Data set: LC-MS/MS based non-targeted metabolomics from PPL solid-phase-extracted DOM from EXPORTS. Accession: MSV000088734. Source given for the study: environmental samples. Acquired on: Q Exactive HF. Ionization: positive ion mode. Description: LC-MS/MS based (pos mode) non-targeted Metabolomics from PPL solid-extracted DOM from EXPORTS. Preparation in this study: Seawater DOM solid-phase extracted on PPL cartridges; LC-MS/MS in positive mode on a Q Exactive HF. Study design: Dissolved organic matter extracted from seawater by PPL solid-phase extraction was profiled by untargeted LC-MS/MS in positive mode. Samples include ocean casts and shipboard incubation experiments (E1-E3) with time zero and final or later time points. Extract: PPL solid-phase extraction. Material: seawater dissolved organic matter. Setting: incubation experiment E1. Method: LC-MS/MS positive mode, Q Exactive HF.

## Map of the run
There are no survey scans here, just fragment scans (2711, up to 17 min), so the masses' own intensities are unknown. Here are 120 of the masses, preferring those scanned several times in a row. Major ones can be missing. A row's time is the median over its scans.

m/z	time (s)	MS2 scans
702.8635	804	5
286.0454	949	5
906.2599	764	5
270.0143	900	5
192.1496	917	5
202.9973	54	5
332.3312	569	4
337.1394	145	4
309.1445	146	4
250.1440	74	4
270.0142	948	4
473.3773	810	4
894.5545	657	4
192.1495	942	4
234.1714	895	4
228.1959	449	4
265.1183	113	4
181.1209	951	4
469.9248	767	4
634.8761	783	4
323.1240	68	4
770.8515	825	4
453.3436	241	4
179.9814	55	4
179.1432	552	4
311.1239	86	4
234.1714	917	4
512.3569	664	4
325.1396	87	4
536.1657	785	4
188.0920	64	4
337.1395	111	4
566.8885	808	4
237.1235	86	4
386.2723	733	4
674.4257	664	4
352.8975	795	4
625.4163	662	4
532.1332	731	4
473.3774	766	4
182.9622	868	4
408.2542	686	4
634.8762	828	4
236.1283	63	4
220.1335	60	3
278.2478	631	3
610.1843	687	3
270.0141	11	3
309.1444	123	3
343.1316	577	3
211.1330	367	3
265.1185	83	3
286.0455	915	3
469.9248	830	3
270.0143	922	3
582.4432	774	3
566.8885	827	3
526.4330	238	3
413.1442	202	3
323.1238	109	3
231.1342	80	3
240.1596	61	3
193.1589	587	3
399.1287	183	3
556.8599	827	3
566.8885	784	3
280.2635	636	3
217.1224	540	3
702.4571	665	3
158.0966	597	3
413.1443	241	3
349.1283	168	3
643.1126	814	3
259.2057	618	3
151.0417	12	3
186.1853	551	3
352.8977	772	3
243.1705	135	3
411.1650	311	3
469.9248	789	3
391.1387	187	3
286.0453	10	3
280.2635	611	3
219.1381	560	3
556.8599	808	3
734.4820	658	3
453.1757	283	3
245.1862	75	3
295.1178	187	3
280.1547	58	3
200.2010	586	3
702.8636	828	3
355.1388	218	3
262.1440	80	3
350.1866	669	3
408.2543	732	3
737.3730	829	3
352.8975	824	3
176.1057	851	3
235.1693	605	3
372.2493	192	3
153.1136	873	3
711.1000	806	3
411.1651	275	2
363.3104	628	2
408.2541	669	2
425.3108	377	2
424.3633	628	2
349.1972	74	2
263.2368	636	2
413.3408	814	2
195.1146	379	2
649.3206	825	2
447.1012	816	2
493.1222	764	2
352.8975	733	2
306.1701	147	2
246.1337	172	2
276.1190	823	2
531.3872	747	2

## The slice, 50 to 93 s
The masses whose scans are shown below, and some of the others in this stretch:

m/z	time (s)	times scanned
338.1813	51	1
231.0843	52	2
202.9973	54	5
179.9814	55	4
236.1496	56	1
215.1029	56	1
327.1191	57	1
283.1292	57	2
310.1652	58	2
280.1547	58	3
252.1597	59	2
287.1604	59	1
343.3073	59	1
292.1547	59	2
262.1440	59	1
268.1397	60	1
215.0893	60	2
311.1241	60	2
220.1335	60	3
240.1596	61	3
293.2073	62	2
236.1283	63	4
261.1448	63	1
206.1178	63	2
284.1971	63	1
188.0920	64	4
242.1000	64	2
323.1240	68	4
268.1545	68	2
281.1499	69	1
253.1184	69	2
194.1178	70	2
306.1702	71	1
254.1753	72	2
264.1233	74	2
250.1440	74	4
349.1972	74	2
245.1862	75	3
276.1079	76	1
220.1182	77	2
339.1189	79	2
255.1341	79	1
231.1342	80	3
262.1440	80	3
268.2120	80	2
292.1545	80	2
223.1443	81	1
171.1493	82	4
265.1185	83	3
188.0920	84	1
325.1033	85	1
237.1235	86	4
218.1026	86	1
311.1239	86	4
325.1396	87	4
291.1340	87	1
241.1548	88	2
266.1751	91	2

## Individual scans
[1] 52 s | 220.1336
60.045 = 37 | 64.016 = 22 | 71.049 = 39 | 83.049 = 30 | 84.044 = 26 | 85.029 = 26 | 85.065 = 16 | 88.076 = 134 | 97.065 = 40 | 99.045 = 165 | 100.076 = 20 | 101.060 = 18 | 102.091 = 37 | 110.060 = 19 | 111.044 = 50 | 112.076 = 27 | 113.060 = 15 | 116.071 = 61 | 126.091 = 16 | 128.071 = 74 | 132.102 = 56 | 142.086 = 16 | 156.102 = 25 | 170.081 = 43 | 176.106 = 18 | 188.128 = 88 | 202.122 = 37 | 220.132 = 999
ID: Fragments with one fitting formula: 142.086 C7H12NO2+, 128.071 C6H10NO2+, 126.091 C7H12NO+, 116.071 C5H10NO2+, 113.060 C6H9O2+, 112.076 C6H10NO+, 111.044 C6H7O2+, 110.060 C6H8NO+, 102.091 C5H12NO+, 101.060 C5H9O2+, 100.076 C5H10NO+, 99.045 C5H7O2+, 97.065 C6H9O+, 88.076 C4H10NO+, 85.065 C5H9O+, 85.029 C4H5O2+, 84.044 C4H6NO+, 83.049 C5H7O+, 71.049 C4H7O+, 60.045 C2H6NO+. Often a marker: 84.044 (glutamate or glutamine fragment); isomers are possible.

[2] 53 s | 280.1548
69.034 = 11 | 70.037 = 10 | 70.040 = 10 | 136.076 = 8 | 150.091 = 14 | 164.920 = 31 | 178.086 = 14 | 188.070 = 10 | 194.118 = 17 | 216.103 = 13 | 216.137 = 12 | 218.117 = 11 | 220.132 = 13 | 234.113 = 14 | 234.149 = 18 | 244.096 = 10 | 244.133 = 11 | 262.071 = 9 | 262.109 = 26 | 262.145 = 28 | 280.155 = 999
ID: Best ion formula, uncertain: C15H22NO4+. (p = 0.84).
Peaks: m/z 280.155 C15H22NO4+ (precursor) | m/z 262.145 C15H20NO3+ (H2O lost) | m/z 234.149 C14H20NO2+ (CH2O2 lost) | m/z 234.113 C13H16NO3+ (C2H6O lost) | m/z 218.117 C13H16NO2+ (C2H6O2 lost) | m/z 216.103 C13H14NO2+ | m/z 194.118 C11H16NO2+ (C4H6O2 lost) | m/z 150.091 C9H12NO+ | m/z 136.076 C8H10NO+ | m/z 69.034 C4H5O+

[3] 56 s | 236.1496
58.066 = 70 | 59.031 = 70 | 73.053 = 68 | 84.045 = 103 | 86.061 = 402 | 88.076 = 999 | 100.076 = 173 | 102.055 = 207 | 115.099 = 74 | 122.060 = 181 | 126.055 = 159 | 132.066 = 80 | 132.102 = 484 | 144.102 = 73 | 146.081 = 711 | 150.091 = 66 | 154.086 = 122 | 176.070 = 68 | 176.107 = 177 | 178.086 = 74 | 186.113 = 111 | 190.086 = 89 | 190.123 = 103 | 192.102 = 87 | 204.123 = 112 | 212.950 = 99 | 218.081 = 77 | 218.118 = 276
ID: Best ion formula, uncertain: C10H22NO5+. (p = 0.56).
Peaks: m/z 204.123 C9H18NO4+ (CH4O lost) | m/z 186.113 C9H16NO3+ | m/z 154.086 C8H12NO2+ | m/z 146.081 C6H12NO3+ (C4H10O2 lost) | m/z 144.102 C7H14NO2+ (C3H8O3 lost) | m/z 132.102 C6H14NO2+ | m/z 132.066 C5H10NO3+ | m/z 126.055 C6H8NO2+ | m/z 122.060 C7H8NO+ | m/z 102.055 C4H8NO2+ | m/z 100.076 C5H10NO+ | m/z 88.076 C4H10NO+ | m/z 86.061 C4H8NO+ | m/z 84.045 C4H6NO+ | m/z 58.066 C3H8N+

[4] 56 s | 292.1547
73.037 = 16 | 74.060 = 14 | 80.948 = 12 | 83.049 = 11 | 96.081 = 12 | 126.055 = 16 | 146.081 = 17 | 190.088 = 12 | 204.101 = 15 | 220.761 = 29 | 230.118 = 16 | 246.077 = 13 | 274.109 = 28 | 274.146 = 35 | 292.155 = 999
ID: Composition C16H22NO4+; not identified further. This scan alone may not settle the call.

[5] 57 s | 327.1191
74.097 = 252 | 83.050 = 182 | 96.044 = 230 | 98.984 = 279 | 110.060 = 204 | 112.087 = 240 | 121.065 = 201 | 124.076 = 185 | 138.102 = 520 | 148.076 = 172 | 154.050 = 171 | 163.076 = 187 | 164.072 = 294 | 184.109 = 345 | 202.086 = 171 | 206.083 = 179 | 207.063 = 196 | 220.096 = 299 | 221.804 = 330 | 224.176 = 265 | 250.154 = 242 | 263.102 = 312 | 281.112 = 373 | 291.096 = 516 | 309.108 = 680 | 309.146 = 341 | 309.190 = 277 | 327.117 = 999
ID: Best ion formula, uncertain: C14H19N2O7+. This scan alone may not settle the call.

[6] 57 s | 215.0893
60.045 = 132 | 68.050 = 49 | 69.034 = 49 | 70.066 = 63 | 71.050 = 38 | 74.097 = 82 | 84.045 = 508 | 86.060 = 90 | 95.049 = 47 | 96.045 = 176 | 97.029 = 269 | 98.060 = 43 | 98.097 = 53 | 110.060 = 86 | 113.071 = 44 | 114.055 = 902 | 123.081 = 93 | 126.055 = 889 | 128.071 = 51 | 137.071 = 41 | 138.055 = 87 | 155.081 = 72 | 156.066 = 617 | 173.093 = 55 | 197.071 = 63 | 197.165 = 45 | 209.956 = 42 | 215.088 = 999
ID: Fragments with one fitting formula: 173.093 C7H13N2O3+, 156.066 C7H10NO3+, 138.055 C7H8NO2+, 110.060 C6H8NO+, 96.045 C5H6NO+, 86.060 C4H8NO+, 84.045 C4H6NO+, 70.066 C4H8N+, 68.050 C4H6N+, 60.045 C2H6NO+. Often a marker: 84.045 (glutamate or glutamine fragment); isomers are possible.

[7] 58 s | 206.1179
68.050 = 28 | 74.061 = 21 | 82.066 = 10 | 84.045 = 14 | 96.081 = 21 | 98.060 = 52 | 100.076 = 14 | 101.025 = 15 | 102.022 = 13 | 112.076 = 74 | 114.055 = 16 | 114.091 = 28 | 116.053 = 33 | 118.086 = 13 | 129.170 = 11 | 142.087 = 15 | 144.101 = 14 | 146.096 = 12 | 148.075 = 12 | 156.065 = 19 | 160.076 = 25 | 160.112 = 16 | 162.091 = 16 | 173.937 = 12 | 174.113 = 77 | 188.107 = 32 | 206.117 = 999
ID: Best ion formula, uncertain: C12H16NO2+. (p = 0.59).
Peaks: m/z 206.117 C12H16NO2+ (precursor) | m/z 188.107 C12H14NO+ (H2O lost) | m/z 160.112 C11H14N+ (CH2O2 lost) | m/z 160.076 C10H10NO+ (C2H6O lost) | m/z 148.075 C9H10NO+ (C3H6O lost) | m/z 142.087 C7H12NO2+ (C5H4 lost) | m/z 118.086 C5H12NO2+ (C7H4 lost) | m/z 114.091 C6H12NO+ (C6H4O lost) | m/z 114.055 C5H8NO2+ (C7H8 lost) | m/z 112.076 C6H10NO+ (C6H6O lost) | m/z 100.076 C5H10NO+ | m/z 98.060 C5H8NO+ | m/z 96.081 C6H10N+ | m/z 84.045 C4H6NO+ | m/z 82.066 C5H8N+ | m/z 74.061 C3H8NO+ | m/z 68.050 C4H6N+

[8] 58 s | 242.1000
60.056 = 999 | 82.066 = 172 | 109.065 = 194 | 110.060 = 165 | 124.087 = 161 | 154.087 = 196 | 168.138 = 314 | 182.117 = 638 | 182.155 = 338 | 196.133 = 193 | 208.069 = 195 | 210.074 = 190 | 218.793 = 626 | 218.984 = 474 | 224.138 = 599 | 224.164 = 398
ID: Composition C9H17NNaO5+; not identified further. Another ion of the same compound would help confirm this.

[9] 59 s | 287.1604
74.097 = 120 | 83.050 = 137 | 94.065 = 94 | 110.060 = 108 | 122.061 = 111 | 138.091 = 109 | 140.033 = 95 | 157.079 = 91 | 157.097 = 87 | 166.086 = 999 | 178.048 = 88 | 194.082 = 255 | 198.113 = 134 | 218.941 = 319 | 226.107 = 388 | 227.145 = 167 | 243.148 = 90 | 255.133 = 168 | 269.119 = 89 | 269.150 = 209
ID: Precursor loses H2O to 269.150. Fragments with one fitting formula: 157.097 C7H13N2O2+, 122.061 C7H8NO+, 94.065 C6H8N+, 83.050 C5H7O+, 74.097 C4H12N+.

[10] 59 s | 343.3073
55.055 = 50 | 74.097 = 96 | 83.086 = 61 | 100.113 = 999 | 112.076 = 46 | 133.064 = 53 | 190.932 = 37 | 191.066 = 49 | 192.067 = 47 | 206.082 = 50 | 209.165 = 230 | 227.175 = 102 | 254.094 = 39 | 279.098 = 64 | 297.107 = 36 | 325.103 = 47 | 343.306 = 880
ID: [M+H]+ of C18H38N4O2; a weak lead is N,N'-bis(6-aminohexyl)hexanediamide, NCCCCCCNC(=O)CCCCC(=O)NCCCCCCN or something close to it. (p = 0.51).
Structure candidates for C18H38N4O2 [M+H]+, most likely first: N,N'-bis(6-aminohexyl)hexanediamide, NCCCCCCNC(=O)CCCCC(=O)NCCCCCCN, p=0.47 | not listed, p=0.53
Peaks: m/z 343.306 C18H39N4O2+ (precursor) | m/z 112.076 C6H10NO+ | m/z 100.113 C6H14N+ | m/z 83.086 C6H11+ | m/z 74.097 C4H12N+ | m/z 55.055 C4H7+

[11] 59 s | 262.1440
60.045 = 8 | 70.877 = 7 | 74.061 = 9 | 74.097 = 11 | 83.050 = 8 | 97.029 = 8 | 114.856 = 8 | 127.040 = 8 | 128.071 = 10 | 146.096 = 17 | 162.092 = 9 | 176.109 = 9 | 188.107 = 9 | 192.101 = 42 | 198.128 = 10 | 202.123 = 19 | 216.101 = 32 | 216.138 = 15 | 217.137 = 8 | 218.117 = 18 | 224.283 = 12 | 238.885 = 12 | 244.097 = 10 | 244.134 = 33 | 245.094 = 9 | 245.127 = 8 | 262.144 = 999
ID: Composition C15H20NO3+; not identified further. This scan alone may not settle the call.

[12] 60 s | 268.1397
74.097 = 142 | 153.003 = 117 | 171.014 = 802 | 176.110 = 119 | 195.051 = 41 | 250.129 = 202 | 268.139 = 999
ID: Precursor loses H2O to 250.129. Fragments with one fitting formula: 74.097 C4H12N+.

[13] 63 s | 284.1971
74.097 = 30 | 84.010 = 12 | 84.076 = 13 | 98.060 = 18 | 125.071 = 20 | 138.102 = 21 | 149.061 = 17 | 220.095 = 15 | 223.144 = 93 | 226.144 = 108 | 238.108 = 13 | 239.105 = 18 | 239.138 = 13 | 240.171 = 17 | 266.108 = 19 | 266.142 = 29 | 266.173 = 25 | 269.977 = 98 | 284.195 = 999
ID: Fragments with one fitting formula: 125.071 C6H9N2O+, 98.060 C5H8NO+, 74.097 C4H12N+.

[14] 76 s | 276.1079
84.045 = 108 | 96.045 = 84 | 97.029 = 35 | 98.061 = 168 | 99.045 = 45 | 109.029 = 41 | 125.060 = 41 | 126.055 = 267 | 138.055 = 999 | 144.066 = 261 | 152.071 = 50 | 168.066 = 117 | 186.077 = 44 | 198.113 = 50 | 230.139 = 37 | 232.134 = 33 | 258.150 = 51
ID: Composition C11H18NO7+; not identified further. (p = 1.00). Class: Organooxygen compounds.
Peaks: m/z 198.113 C10H16NO3+ (CH2O4 lost) | m/z 186.077 C8H12NO4+ (C3H6O3 lost) | m/z 168.066 C8H10NO3+ | m/z 152.071 C8H10NO2+ | m/z 144.066 C6H10NO3+ | m/z 138.055 C7H8NO2+ | m/z 126.055 C6H8NO2+ | m/z 125.060 C7H9O2+ | m/z 109.029 C6H5O2+ | m/z 99.045 C5H7O2+ | m/z 98.061 C5H8NO+ | m/z 96.045 C5H6NO+ | m/z 84.045 C4H6NO+

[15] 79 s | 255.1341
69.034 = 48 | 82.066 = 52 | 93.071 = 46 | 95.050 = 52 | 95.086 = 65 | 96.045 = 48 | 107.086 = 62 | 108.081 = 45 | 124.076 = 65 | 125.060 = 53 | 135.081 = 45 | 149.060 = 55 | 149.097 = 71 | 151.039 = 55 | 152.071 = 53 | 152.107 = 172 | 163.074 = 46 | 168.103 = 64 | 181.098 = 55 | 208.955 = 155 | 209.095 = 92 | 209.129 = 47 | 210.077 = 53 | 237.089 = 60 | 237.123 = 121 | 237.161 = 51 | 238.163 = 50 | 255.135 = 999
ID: Composition C12H19N2O4+; not identified further. (p = 0.97).
Peaks: m/z 255.135 C12H19N2O4+ (precursor) | m/z 210.077 C10H12NO4+ (C2H7N lost) | m/z 209.129 C11H17N2O2+ (CH2O2 lost) | m/z 181.098 C9H13N2O2+ (C3H6O2 lost) | m/z 168.103 C9H14NO2+ (C3H5NO2 lost) | m/z 152.107 C9H14NO+ | m/z 152.071 C8H10NO2+ | m/z 151.039 C8H7O3+ | m/z 149.097 C10H13O+ | m/z 149.060 C9H9O2+ | m/z 135.081 C9H11O+ | m/z 125.060 C7H9O2+ | m/z 124.076 C7H10NO+ | m/z 108.081 C7H10N+ | m/z 107.086 C8H11+ | m/z 96.045 C5H6NO+ | m/z 95.086 C7H11+ | m/z 95.050 C6H7O+ | m/z 93.071 C7H9+ | m/z 82.066 C5H8N+ | m/z 69.034 C4H5O+

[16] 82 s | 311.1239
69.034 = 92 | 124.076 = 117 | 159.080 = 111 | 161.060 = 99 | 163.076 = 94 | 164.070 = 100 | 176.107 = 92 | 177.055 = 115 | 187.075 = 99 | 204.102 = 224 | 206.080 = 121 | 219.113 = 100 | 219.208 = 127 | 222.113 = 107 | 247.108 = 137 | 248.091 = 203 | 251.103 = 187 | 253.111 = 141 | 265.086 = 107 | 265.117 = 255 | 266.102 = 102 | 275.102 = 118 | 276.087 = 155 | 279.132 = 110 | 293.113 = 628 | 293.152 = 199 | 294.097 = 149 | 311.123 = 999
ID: Precursor loses NH3 to 294.097, H2O + NH3 to 276.087, C2H4O2 to 251.103, CH2O2 + H2O to 247.108. Fragments with one fitting formula: 124.076 C7H10NO+, 69.034 C4H5O+.

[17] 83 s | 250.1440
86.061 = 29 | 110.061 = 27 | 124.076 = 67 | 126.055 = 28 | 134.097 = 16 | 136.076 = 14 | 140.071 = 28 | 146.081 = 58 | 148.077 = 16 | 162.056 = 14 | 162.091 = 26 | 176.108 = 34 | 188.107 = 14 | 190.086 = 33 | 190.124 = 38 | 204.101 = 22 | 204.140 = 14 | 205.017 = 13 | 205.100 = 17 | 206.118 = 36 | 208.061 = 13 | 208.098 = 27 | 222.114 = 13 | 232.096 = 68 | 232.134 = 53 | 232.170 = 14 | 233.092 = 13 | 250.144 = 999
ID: Composition C14H20NO3+; not identified further. (p = 0.98).
Peaks: m/z 250.144 C14H20NO3+ (precursor) | m/z 232.134 C14H18NO2+ (H2O lost) | m/z 222.114 C12H16NO3+ (C2H4 lost) | m/z 208.098 C11H14NO3+ (C3H6 lost) | m/z 206.118 C12H16NO2+ (C2H4O lost) | m/z 204.140 C13H18NO+ (CH2O2 lost) | m/z 190.124 C12H16NO+ (C2H4O2 lost) | m/z 190.086 C11H12NO2+ (C3H8O lost) | m/z 188.107 C12H14NO+ (C2H6O2 lost) | m/z 176.108 C11H14NO+ (C3H6O2 lost) | m/z 162.091 C10H12NO+ (C4H8O2 lost) | m/z 162.056 C9H8NO2+ (C5H12O lost) | m/z 148.077 C9H10NO+ | m/z 146.081 C6H12NO3+ | m/z 140.071 C7H10NO2+ | m/z 136.076 C8H10NO+ | m/z 134.097 C9H12N+ | m/z 126.055 C6H8NO2+ | m/z 124.076 C7H10NO+ | m/z 110.061 C6H8NO+ | m/z 86.061 C4H8NO+

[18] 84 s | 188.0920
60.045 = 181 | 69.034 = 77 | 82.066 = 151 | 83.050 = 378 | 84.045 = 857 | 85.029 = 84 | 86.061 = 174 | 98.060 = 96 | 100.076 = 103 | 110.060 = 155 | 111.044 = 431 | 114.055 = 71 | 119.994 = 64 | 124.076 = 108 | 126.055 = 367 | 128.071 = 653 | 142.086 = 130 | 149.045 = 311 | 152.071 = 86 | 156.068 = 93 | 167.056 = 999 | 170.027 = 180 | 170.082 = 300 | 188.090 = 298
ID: Composition C8H14NO4+; not identified further. (p = 1.00). Class: Organooxygen compounds.
Peaks: m/z 188.090 C8H14NO4+ (precursor) | m/z 170.082 C8H12NO3+ (H2O lost) | m/z 152.071 C8H10NO2+ (2 H2O lost) | m/z 128.071 C6H10NO2+ (C2H4O2 lost) | m/z 126.055 C6H8NO2+ (C2H6O2 lost) | m/z 124.076 C7H10NO+ (CH2O2 + H2O lost) | m/z 114.055 C5H8NO2+ (C3H6O2 lost) | m/z 111.044 C6H7O2+ (C2H7NO2 lost) | m/z 110.060 C6H8NO+ (C2H6O3 lost) | m/z 100.076 C5H10NO+ (C3H4O3 lost) | m/z 98.060 C5H8NO+ (C3H6O3 lost) | m/z 86.061 C4H8NO+ | m/z 85.029 C4H5O2+ | m/z 84.045 C4H6NO+ | m/z 83.050 C5H7O+ | m/z 82.066 C5H8N+ | m/z 69.034 C4H5O+ | m/z 60.045 C2H6NO+

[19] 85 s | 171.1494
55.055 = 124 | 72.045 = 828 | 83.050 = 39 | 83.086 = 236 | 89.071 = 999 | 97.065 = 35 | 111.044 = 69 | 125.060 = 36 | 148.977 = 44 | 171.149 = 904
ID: Likely formula C9H18N2O ([M+H]+, ion C9H19N2O+). (p = 0.89).
Structure candidates for C9H18N2O [M+H]+, most likely first: 3-Cyclohexyl-1,1-dimethylurea, CN(C)C(=O)NC1CCCCC1, p=0.14 | not listed, p=0.86
Peaks: m/z 171.149 C9H19N2O+ (precursor) | m/z 89.071 C3H9N2O+ (C6H10 lost) | m/z 83.086 C6H11+ (C3H8N2O lost) | m/z 72.045 C3H6NO+ (C6H13N lost) | m/z 55.055 C4H7+

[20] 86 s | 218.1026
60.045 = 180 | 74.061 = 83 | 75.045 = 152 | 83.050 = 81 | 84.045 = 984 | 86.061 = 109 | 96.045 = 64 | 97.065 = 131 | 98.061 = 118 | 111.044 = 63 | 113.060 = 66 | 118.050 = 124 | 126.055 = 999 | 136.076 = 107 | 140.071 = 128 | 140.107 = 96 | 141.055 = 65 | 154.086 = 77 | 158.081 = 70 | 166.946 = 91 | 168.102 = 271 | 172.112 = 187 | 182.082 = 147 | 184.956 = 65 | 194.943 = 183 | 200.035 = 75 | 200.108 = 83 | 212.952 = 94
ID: Likely formula C9H15NO5 ([M+H]+, ion C9H16NO5+). (p = 0.79).
Peaks: m/z 182.082 C9H12NO3+ (2 H2O lost) | m/z 158.081 C7H12NO3+ (C2H4O2 lost) | m/z 154.086 C8H12NO2+ (CH2O2 + H2O lost) | m/z 141.055 C7H9O3+ (C2H7NO2 lost) | m/z 140.107 C8H14NO+ (CH2O4 lost) | m/z 140.071 C7H10NO2+ (C2H6O3 lost) | m/z 136.076 C8H10NO+ | m/z 126.055 C6H8NO2+ (C3H8O3 lost) | m/z 118.050 C4H8NO3+ | m/z 113.060 C6H9O2+ | m/z 111.044 C6H7O2+ | m/z 98.061 C5H8NO+ | m/z 97.065 C6H9O+ | m/z 96.045 C5H6NO+ | m/z 86.061 C4H8NO+ | m/z 84.045 C4H6NO+ | m/z 83.050 C5H7O+ | m/z 75.045 C3H7O2+ | m/z 74.061 C3H8NO+ | m/z 60.045 C2H6NO+

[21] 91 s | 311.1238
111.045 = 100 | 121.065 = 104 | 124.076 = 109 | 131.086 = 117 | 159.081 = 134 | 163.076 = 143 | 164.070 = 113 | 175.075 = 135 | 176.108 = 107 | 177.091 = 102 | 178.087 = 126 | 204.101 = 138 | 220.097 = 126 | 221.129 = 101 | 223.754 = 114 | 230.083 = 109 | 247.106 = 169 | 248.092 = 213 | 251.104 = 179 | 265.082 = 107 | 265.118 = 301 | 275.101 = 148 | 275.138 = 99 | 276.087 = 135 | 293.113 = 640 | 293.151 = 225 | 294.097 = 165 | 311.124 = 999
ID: Likely formula C14H18N2O6 ([M+H]+, ion C14H19N2O6+). (p = 0.73).
Peaks: m/z 311.124 C14H19N2O6+ (precursor) | m/z 276.087 C14H14NO5+ (H2O + NH3 lost) | m/z 265.082 C12H13N2O5+ (C2H6O lost) | m/z 251.104 C12H15N2O4+ (C2H4O2 lost) | m/z 230.083 C13H12NO3+ | m/z 221.129 C12H17N2O2+ (C2H2O4 lost) | m/z 220.097 C12H14NO3+ (C2H5NO3 lost) | m/z 178.087 C10H12NO2+ | m/z 177.091 C11H13O2+ | m/z 176.108 C11H14NO+ | m/z 175.075 C11H11O2+ | m/z 163.076 C10H11O2+ | m/z 159.081 C11H11O+ | m/z 131.086 C10H11+ | m/z 124.076 C7H10NO+ | m/z 121.065 C8H9O+ | m/z 111.045 C6H7O2+

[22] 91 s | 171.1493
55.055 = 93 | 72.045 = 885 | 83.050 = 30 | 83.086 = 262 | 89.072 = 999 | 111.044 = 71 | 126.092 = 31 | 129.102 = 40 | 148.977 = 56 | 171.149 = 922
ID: Likely formula C9H18N2O ([M+H]+, ion C9H19N2O+). (p = 0.89).
Structure candidates for C9H18N2O [M+H]+, most likely first: 3-Cyclohexyl-1,1-dimethylurea, CN(C)C(=O)NC1CCCCC1, p=0.14 | not listed, p=0.86
Peaks: m/z 171.149 C9H19N2O+ (precursor) | m/z 129.102 C6H13N2O+ (C3H6 lost) | m/z 89.072 C3H9N2O+ (C6H10 lost) | m/z 83.086 C6H11+ (C3H8N2O lost) | m/z 72.045 C3H6NO+ (C6H13N lost) | m/z 55.055 C4H7+

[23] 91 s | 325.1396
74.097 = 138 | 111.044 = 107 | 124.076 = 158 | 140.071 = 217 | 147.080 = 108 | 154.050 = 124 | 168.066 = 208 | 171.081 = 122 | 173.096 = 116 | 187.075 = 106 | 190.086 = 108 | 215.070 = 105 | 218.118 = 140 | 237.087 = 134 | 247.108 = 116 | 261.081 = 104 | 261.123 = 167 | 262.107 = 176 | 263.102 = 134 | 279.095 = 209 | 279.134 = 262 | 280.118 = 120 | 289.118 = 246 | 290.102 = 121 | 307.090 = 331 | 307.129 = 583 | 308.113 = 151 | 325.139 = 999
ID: Composition C15H21N2O6+; not identified further. This scan alone may not settle the call.

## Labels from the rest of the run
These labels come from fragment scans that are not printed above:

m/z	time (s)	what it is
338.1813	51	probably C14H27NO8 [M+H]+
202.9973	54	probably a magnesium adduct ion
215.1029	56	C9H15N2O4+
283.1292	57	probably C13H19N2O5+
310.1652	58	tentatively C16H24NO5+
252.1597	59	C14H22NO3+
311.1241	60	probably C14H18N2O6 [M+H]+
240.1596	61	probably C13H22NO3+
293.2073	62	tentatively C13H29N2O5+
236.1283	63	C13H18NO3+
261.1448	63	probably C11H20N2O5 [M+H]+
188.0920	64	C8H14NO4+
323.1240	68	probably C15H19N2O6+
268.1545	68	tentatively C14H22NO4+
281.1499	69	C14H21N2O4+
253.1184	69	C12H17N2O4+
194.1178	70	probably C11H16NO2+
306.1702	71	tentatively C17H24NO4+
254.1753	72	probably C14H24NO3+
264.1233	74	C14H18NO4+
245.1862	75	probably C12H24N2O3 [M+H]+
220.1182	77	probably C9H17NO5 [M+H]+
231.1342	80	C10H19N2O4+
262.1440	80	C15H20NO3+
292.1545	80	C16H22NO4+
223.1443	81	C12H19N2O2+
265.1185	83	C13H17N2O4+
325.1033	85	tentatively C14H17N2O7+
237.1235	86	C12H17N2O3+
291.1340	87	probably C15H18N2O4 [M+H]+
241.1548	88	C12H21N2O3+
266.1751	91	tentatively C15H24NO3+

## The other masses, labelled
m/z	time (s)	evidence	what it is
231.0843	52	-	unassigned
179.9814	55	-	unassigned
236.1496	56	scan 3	tentatively C10H22NO5+
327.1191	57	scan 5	tentatively C14H19N2O7+
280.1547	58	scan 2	tentatively C15H22NO4+
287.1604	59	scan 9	unassigned
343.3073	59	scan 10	tentatively N,N'-bis(6-aminohexyl)hexanediamide or an isomer, C18H38N4O2 [M+H]+, usually a lab contaminant
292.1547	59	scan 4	probably C16H22NO4+
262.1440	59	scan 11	probably C15H20NO3+
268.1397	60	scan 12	unassigned
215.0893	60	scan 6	unassigned
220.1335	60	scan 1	unassigned
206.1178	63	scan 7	tentatively C12H16NO2+
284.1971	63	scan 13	unassigned
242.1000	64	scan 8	probably C9H17NNaO5+
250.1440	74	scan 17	C14H20NO3+
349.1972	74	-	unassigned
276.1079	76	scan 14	C11H18NO7+
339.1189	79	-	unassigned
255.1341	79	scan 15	C12H19N2O4+
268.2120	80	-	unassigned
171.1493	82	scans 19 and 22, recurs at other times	probably C9H18N2O [M+H]+ (perhaps background, or a peak's tail)
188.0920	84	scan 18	C8H14NO4+
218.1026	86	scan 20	probably C9H15NO5 [M+H]+
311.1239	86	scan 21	probably C14H18N2O6 [M+H]+
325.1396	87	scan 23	probably C15H21N2O6+